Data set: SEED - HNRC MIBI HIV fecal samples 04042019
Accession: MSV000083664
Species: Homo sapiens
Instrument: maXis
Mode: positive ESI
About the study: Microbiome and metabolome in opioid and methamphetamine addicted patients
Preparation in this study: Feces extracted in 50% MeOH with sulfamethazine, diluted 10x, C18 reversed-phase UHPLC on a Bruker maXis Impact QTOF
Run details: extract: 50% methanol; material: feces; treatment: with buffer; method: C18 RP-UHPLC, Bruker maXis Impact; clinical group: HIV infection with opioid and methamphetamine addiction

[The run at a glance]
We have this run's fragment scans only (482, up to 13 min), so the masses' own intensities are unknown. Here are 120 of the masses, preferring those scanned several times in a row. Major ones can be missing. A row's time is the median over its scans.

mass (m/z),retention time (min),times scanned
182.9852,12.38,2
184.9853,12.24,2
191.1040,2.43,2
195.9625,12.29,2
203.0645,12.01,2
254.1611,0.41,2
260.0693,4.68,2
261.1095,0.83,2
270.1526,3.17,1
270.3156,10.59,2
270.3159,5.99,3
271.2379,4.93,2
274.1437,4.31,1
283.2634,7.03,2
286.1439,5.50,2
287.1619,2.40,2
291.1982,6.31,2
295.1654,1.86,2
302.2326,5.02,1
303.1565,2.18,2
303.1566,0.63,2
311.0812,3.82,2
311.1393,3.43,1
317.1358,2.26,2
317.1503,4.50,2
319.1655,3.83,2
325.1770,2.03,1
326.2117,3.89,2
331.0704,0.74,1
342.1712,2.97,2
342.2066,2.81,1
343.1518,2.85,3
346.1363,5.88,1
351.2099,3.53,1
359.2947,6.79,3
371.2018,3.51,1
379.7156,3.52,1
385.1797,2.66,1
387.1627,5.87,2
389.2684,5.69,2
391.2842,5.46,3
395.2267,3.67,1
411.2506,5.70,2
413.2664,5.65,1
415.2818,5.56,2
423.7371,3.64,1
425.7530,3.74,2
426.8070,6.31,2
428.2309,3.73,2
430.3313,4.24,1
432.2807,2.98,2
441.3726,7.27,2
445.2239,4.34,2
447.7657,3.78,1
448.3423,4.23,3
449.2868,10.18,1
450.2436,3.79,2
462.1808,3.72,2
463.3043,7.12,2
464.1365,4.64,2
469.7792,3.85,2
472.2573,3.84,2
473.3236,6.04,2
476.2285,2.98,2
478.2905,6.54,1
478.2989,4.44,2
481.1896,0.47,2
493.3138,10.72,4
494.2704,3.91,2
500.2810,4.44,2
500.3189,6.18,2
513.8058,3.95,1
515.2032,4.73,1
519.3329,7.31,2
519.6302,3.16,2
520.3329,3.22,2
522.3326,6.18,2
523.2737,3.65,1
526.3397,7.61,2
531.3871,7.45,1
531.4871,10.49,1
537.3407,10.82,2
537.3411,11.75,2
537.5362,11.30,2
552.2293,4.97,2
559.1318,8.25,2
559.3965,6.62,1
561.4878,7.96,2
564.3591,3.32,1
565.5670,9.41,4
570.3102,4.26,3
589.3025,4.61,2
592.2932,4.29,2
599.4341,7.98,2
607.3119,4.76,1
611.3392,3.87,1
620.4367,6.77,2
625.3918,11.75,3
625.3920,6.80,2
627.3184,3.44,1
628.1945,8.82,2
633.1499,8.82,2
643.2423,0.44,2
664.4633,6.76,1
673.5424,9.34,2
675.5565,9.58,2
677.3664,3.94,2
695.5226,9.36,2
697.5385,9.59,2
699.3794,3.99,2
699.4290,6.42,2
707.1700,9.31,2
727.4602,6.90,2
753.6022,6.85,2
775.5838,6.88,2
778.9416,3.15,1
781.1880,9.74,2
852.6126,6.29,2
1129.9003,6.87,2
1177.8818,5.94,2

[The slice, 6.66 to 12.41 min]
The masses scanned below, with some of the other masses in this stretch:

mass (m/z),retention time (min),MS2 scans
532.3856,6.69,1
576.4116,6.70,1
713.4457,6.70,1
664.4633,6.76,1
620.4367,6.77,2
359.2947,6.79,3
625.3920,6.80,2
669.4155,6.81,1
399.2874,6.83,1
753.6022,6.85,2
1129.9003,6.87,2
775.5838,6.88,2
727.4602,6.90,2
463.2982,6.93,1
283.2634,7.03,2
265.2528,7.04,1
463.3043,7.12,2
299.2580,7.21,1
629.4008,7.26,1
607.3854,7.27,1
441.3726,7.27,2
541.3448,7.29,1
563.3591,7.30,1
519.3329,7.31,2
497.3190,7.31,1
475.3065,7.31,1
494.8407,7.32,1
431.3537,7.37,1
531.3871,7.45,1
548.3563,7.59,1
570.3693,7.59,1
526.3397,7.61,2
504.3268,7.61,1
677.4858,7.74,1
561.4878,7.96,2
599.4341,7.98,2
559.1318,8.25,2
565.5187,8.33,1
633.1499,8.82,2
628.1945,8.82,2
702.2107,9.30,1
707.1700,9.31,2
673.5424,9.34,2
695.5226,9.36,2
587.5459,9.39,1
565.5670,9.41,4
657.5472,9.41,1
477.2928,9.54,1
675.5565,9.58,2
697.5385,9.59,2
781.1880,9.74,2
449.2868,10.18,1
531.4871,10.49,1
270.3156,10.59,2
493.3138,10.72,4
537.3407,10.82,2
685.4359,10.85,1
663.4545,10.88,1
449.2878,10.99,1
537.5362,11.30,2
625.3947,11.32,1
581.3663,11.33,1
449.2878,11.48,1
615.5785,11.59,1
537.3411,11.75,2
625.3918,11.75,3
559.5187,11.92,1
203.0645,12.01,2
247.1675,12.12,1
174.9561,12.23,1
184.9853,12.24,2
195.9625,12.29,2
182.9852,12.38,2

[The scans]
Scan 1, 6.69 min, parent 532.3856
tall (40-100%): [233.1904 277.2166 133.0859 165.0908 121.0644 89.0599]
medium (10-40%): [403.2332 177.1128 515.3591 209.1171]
Likely CC(C)(C)CC(C)(C)c1ccc(OCCOCCOCCOCCOCCOCCOCCO)cc1 (C28H50O8, [M+NH4]+). (p = 0.76).
Fragment ions: m/z 515.3591 C28H51O8+ (loss of NH3) | m/z 403.2332 C20H35O8+ from *c1ccc(OCCOCCOCCOCCOCCOCCOCCO)cc1 | m/z 277.2166 C18H29O2+ from *CCOCCOc1ccc(C(C)(C)CC(C)(C)C)cc1 | m/z 233.1904 C16H25O+ from *CCOc1ccc(C(C)(C)CC(C)(C)C)cc1 | m/z 209.1171 C12H17O3+ | m/z 165.0908 C10H13O2+ | m/z 121.0644 C8H9O+
Structure candidates for C28H50O8 [M+NH4]+, most likely first: CC(C)(C)CC(C)(C)c1ccc(OCCOCCOCCOCCOCCOCCOCCO)cc1 (76%) | other (24%)

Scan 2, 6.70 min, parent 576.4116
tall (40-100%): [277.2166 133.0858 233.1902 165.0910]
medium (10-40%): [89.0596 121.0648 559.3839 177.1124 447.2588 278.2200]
[M+NH4]+ of C30H54O9; best candidate, uncertain: Anapoe-X-114, CC(C)(C)CC(C)(C)c1ccc(OCCOCCOCCOCCOCCOCCOCCOCCO)cc1. (p = 0.59).
Fragment ions: m/z 559.3839 C30H55O9+ (loss of NH3) | m/z 447.2588 C22H39O9+ | m/z 277.2166 C18H29O2+ | m/z 233.1902 C16H25O+ | m/z 177.1124 C8H17O4+ | m/z 165.0910 C10H13O2+ | m/z 133.0858 C6H13O3+ | m/z 121.0648 C8H9O+ | m/z 89.0596 C4H9O2+
Structure candidates for C30H54O9 [M+NH4]+, most likely first: Anapoe-X-114, CC(C)(C)CC(C)(C)c1ccc(OCCOCCOCCOCCOCCOCCOCCOCCO)cc1 (59%) | other (41%)

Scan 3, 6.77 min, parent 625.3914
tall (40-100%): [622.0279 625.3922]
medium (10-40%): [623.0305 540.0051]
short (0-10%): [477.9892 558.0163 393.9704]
Ion formula C32H58NaO10+; adduct and structure open. This ion alone may not settle the call. Much of the strong signal is not assigned to this ion.

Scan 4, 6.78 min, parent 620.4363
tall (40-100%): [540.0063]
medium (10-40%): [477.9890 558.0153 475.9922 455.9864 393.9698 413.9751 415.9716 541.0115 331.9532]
Ion formula C32H62NO10+; adduct and structure open. This scan alone may not settle the call. Much of the strong signal is not assigned to this ion.

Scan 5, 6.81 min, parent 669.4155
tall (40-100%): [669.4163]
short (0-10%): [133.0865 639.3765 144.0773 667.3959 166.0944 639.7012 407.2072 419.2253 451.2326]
Best ion formula, uncertain: C34H62NaO11+. This ion alone may not settle the call.

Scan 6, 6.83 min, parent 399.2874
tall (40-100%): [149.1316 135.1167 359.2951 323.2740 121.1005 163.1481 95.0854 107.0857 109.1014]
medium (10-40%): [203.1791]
Lithocholic acid, C24H40O3, [M+Na]+, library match (level 2). SMILES CC(CCC(=O)O)C1CCC2C3CCC4CC(O)CCC4(C)C3CCC12C.
Fragment ions: m/z 359.2951 C24H39O2+ (loss of HNaO) | m/z 323.2740 C24H35+ | m/z 203.1791 C15H23+ | m/z 163.1481 C12H19+ | m/z 149.1316 C11H17+ | m/z 135.1167 C10H15+ | m/z 121.1005 C9H13+ | m/z 109.1014 C8H13+ | m/z 107.0857 C8H11+ | m/z 95.0854 C7H11+

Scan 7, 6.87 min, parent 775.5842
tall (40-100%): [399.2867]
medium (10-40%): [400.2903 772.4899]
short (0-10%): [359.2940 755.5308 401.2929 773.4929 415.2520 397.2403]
Elutes with scan 6, and the two masses fit one molecule, C24H40O3, as [M+Na]+ there and [2M+Na]+ here. That would make the ion C48H80NaO6+.
Fragment ions: m/z 399.2867 C24H40NaO3+ | m/z 359.2940 C24H39O2+

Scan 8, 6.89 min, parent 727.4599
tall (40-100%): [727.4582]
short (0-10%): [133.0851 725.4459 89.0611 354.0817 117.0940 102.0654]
Best ion formula, uncertain: C37H68NaO12+. This ion alone may not settle the call.

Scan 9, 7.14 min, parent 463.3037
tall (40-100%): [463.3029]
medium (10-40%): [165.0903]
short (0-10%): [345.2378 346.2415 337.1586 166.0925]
Best ion formula, uncertain: C25H44NaO6+. This scan alone may not settle the call. (p = 0.70).
Fragment ions: m/z 463.3029 C25H44NaO6+ precursor | m/z 345.2378 C20H34NaO3+ | m/z 165.0903 C10H13O2+

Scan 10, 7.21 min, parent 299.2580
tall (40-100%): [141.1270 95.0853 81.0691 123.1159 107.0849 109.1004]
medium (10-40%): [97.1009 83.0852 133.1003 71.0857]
[M+H]+ of C18H34O3; best candidate, uncertain: 10-Oxooctadecanoic acid, CCCCCCCCC(=O)CCCCCCCCC(=O)O. (p = 0.65). Likely class: Fatty Acyls.
Fragment ions: m/z 141.1270 C9H17O+ | m/z 133.1003 C10H13+ | m/z 123.1159 C9H15+ | m/z 109.1004 C8H13+ | m/z 107.0849 C8H11+ | m/z 97.1009 C7H13+ | m/z 95.0853 C7H11+ | m/z 83.0852 C6H11+ | m/z 81.0691 C6H9+ | m/z 71.0857 C5H11+
Structure candidates for C18H34O3 [M+H]+, most likely first: 10-Oxooctadecanoic acid, CCCCCCCCC(=O)CCCCCCCCC(=O)O (65%) | other (35%)

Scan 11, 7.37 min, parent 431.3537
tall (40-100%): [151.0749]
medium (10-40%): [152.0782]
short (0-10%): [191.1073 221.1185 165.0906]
Likely formula C28H46O3 ([M+H]+, ion C28H47O3+). (p = 0.84). Likely class: Prenol lipids.
Fragment ions: m/z 165.0906 C10H13O2+ | m/z 151.0749 C9H11O2+
Structure candidates for C28H46O3 [M+H]+, most likely first: Cc1c(O)cc2c(c1C)OC(C)(C(=O)CCC(C)CCCC(C)CCCC(C)C)CC2 (in silico) (8%) | Cc1c(O)cc2c(c1C)OC(C)(CCCC(C)CCCC(C)CCCC(C)C)CC2=O (4%) | other (88%)

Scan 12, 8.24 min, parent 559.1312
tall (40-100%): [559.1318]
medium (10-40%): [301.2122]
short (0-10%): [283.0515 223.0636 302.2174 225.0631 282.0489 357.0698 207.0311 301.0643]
Reads as siloxane background ion. This scan alone may not settle the call. (p = 0.93)

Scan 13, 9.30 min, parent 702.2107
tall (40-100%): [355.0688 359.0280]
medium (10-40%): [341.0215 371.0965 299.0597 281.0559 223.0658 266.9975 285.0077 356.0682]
Reads as siloxane background ion. (p = 0.95)

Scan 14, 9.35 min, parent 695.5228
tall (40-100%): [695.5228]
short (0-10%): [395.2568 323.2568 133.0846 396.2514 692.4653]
Best ion formula, uncertain: C42H72NaO6+. This scan alone may not settle the call. (p = 0.83).
Fragment ions: m/z 695.5228 C42H72NaO6+ precursor | m/z 396.2514 C22H36O6+• | m/z 395.2568 C24H36NaO3+ | m/z 323.2568 C20H35O3+

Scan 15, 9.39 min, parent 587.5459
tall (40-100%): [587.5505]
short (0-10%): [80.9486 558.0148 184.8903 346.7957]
Ion formula C36H72N2NaO2+; adduct and structure open. This ion alone may not settle the call.

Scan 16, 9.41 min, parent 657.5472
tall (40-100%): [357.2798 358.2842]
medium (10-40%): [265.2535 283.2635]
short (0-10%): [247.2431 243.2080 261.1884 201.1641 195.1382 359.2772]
Likely formula C42H72O5 ([M+H]+, ion C42H73O5+). (p = 0.90). Likely class: Steroids and steroid derivatives.
Fragment ions: m/z 359.2772 C20H39O5+ | m/z 357.2798 C24H37O2+ | m/z 283.2635 C18H35O2+ | m/z 201.1641 C15H21+ | m/z 195.1382 C12H19O2+

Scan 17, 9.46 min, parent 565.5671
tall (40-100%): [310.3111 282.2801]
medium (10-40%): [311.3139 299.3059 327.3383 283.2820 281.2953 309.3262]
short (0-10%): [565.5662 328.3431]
[M+H]+ of C36H72N2O2; probably N-[2-(hexadecanoylamino)ethyl]octadecanamide, CCCCCCCCCCCCCCCCCC(=O)NCCNC(=O)CCCCCCCCCCCCCCC or a near isomer. (p = 0.73). Likely class: Fatty Acyls.
Fragment ions: m/z 565.5662 C36H73N2O2+ precursor | m/z 310.3111 C20H40NO+ | m/z 309.3262 C20H41N2+ | m/z 299.3059 C18H39N2O+ | m/z 282.2801 C18H36NO+ | m/z 281.2953 C18H37N2+

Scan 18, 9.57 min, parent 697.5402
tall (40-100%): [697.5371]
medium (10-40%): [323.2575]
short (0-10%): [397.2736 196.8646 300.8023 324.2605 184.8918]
Likely formula C42H74O6 ([M+Na]+, ion C42H74NaO6+). (p = 0.83). Likely class: Steroids and steroid derivatives. This ion alone may not settle the call.
Fragment ions: m/z 697.5371 C42H74NaO6+ precursor | m/z 323.2575 C20H35O3+

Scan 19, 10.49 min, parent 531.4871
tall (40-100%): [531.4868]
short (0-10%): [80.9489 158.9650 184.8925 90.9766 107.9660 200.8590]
Ion formula C32H64N2NaO2+; adduct and structure open. This ion alone may not settle the call.

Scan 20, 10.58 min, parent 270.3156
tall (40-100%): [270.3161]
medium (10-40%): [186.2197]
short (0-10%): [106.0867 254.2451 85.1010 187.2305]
Ion formula C18H40N+; adduct and structure open.

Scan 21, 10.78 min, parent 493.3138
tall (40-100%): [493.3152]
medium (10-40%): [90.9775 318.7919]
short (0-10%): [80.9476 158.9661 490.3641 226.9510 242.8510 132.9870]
Best ion formula, uncertain: C26H46NaO7+. This ion alone may not settle the call.

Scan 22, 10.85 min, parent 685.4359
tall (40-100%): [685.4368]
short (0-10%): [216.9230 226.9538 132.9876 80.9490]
Ion formula C42H63NaO4P+; adduct and structure open. This ion alone may not settle the call.

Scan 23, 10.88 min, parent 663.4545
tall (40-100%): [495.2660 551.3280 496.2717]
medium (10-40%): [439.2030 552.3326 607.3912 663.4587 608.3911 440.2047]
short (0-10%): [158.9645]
Tris(2,4-di-tert-butylphenyl)phosphate, C42H63O4P, [M+H]+, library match (level 2). SMILES CC(C)(C)c1ccc(OP(=O)(Oc2ccc(C(C)(C)C)cc2C(C)(C)C)Oc2ccc(C(C)(C)C)cc2C(C)(C)C)c(C(C)(C)C)c1. Compound class: Organic acids and derivatives / Organic phosphoric acids and derivatives.
Fragment ions: m/z 663.4587 C42H64O4P+ precursor | m/z 607.3912 C38H56O4P+ (loss of C4H8) | m/z 551.3280 C34H48O4P+ | m/z 495.2660 C30H40O4P+ | m/z 439.2030 C26H32O4P+

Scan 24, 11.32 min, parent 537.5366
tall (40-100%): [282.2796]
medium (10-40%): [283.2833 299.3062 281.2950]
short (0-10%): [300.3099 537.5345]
Tentatively N-[2-(hexadecanoylamino)ethyl]hexadecanamide, CCCCCCCCCCCCCCCC(=O)NCCNC(=O)CCCCCCCCCCCCCCC or a related isomer (C34H68N2O2, [M+H]+). (p = 0.68). Likely class: Fatty Acyls.
Fragment ions: m/z 537.5345 C34H69N2O2+ precursor | m/z 299.3062 C18H39N2O+ | m/z 282.2796 C18H36NO+ | m/z 281.2950 C18H37N2+

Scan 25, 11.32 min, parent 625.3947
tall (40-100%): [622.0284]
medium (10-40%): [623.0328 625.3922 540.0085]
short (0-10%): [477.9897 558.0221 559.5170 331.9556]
Best ion formula, uncertain: C32H58NaO10+. This ion alone may not settle the call. Much of the strong signal is not assigned to this ion.

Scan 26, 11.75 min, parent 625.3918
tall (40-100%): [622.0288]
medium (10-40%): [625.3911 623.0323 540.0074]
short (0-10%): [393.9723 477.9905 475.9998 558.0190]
Ion formula C32H58NaO10+; adduct and structure open. This ion alone may not settle the call. Much of the strong signal is not assigned to this ion.

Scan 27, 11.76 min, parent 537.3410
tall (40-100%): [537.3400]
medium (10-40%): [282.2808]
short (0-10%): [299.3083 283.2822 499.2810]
Best ion formula, uncertain: C30H49O8+. This scan alone may not settle the call.

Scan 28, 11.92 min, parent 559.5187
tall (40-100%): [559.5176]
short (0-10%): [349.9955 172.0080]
Ion formula C34H68N2NaO2+; adduct and structure open. This ion alone may not settle the call.

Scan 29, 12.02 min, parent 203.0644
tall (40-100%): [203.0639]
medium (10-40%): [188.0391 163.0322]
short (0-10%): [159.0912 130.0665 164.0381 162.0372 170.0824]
Likely formula C11H10N2S ([M+H]+, ion C11H11N2S+). (p = 0.81).
Fragment ions: m/z 203.0639 C11H11N2S+ precursor | m/z 188.0391 C10H8N2S+• | m/z 163.0322 C8H7N2S+ (loss of C3H4) | m/z 162.0372 C9H8NS+ (loss of C2H3N) | m/z 159.0912 C10H11N2+ (loss of CS)
Structure candidates, most likely first: 1,6-dimethyl-[1,3]thiazolo[3,2-a]benzimidazole, Cc1ccc2c(c1)nc1scc(C)n12 as [M+H]+ (27%) | 1,4-dimethyl-[1,3]thiazolo[3,2-a]benzimidazol-4-ium, Cc1csc2n1c1ccccc1[n+]2C as [M]+ (15%) | Cc1ccc2nc3scc(C)n3c2c1 as [M+H]+ (in silico) (10%) | other (48%)

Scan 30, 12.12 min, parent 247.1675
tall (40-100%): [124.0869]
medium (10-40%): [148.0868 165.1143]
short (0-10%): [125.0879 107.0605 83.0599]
Best ion formula, uncertain: C12H19N6+. (p = 0.74).
Fragment ions: m/z 148.0868 C8H10N3+ (loss of C4H9N3) | m/z 124.0869 C6H10N3+ | m/z 107.0605 C6H7N2+

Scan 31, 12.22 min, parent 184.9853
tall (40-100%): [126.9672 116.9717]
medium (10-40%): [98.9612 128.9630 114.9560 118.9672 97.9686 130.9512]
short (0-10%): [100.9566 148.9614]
Reads as inorganic or metal-containing ion. (p = 0.80)

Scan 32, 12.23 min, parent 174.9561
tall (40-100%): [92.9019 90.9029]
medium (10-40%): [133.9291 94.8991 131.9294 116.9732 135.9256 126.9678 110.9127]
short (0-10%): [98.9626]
Reads as inorganic or metal-containing ion. (p = 0.80)

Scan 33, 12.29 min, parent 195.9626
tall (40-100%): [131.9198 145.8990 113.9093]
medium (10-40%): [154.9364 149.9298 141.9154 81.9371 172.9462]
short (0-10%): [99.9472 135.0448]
Reads as inorganic or metal-containing ion. (p = 0.80)

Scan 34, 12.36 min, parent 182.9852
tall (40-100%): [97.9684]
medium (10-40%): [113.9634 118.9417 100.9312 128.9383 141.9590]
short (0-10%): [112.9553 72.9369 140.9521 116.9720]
Reads as inorganic or metal-containing ion. (p = 0.80)

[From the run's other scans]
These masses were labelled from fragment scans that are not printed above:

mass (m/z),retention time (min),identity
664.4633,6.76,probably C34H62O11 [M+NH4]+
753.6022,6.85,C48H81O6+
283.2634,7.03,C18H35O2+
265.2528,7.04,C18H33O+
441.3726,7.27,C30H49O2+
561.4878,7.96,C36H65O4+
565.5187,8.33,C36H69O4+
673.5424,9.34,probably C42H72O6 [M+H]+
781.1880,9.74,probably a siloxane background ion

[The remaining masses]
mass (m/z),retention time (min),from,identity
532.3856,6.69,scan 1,"likely CC(C)(C)CC(C)(C)c1ccc(OCCOCCOCCOCCOCCOCCOCCO)cc1, C28H50O8 [M+NH4]+, usually a lab contaminant"
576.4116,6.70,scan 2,"tentatively Anapoe-X-114, C30H54O9 [M+NH4]+, usually a lab contaminant"
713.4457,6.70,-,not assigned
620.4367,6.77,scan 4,probably C32H62NO10+ (the spectrum may be mixed)
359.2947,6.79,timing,probably [M+H-H2O]+ of the molecule that gives 399.2874 (putatively Lithocholic acid)
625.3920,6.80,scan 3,probably C32H58NaO10+ (the spectrum may be mixed)
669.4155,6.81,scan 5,tentatively C34H62NaO11+
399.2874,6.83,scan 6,"putatively Lithocholic acid, C24H40O3 [M+Na]+"
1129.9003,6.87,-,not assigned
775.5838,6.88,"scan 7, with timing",probably [2M+Na]+ of the molecule that gives 399.2874 (putatively Lithocholic acid)
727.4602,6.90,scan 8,tentatively C37H68NaO12+
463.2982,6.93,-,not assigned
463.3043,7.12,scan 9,tentatively C25H44NaO6+
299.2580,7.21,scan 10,"tentatively 10-Oxooctadecanoic acid, C18H34O3 [M+H]+"
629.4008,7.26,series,"likely a PEG-type polymer or detergent, one of a series with steps of C2H4O"
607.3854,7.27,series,"likely a PEG-type polymer or detergent, one of a series with steps of C2H4O"
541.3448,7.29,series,"likely a PEG-type polymer or detergent, one of a series with steps of C2H4O"
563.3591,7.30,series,"likely a PEG-type polymer or detergent, one of a series with steps of C2H4O"
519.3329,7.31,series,"likely a PEG-type polymer or detergent, one of a series with steps of C2H4O"
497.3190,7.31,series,"likely a PEG-type polymer or detergent, one of a series with steps of C2H4O"
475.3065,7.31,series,"likely a PEG-type polymer or detergent, one of a series with steps of C2H4O"
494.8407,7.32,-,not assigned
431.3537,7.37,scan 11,probably C28H46O3 [M+H]+
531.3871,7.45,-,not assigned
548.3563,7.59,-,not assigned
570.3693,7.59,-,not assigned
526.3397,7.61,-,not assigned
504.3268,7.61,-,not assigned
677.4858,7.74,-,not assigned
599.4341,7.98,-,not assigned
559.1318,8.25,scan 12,probably a siloxane background ion
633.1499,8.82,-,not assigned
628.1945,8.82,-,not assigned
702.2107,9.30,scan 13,probably a siloxane background ion
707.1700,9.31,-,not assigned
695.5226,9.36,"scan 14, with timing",probably [M+Na]+ of the molecule that gives 673.5424 (C42H72O6)
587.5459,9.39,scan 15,probably C36H72N2NaO2+
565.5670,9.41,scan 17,"likely N-[2-(hexadecanoylamino)ethyl]octadecanamide or an isomer, C36H72N2O2 [M+H]+, usually a lab contaminant"
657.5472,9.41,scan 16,probably C42H72O5 [M+H]+
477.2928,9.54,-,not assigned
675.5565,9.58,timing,probably [M+H]+ of the molecule that gives 697.5385 (C42H74O6)
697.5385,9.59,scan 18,probably C42H74O6 [M+Na]+
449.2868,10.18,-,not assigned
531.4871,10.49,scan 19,probably C32H64N2NaO2+
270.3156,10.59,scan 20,probably C18H40N+
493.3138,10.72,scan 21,tentatively C26H46NaO7+
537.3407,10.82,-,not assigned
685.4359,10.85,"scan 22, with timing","probably [M+Na]+ of the molecule that gives 663.4545 (putatively Tris(2,4-di-tert-butylphenyl)phosphate), usually a lab contaminant"
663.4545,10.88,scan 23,"putatively Tris(2,4-di-tert-butylphenyl)phosphate, C42H63O4P [M+H]+, usually a lab contaminant"
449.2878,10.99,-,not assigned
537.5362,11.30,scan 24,"tentatively N-[2-(hexadecanoylamino)ethyl]hexadecanamide or an isomer, C34H68N2O2 [M+H]+, usually a lab contaminant"
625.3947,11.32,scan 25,tentatively C32H58NaO10+ (the spectrum may be mixed)
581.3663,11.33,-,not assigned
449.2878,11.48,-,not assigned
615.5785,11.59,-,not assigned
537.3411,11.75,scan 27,tentatively C30H49O8+
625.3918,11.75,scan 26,probably C32H58NaO10+ (the spectrum may be mixed)
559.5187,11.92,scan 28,probably C34H68N2NaO2+
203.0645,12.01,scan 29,probably C11H10N2S [M+H]+
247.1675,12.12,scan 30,tentatively C12H19N6+
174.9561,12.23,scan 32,probably an inorganic or metal-containing ion
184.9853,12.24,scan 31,probably an inorganic or metal-containing ion
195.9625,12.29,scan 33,probably an inorganic or metal-containing ion
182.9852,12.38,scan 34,probably an inorganic or metal-containing ion

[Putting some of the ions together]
- At 6.83 min, 3 masses probably come from one molecule, putatively Lithocholic acid (C24H40O3): 399.2874 [M+Na]+, 359.2947 [M+H-H2O]+ and 775.5838 [2M+Na]+.
- At 9.34 min, 2 masses probably come from one molecule, C42H72O6: 673.5424 [M+H]+ and 695.5226 [M+Na]+.
- At 9.59 min, 2 masses probably come from one molecule, C42H74O6: 697.5385 [M+Na]+ and 675.5565 [M+H]+.
- At 10.88 min, 2 masses probably come from one molecule, putatively Tris(2,4-di-tert-butylphenyl)phosphate (C42H63O4P), usually a lab contaminant: 663.4545 [M+H]+ and 685.4359 [M+Na]+.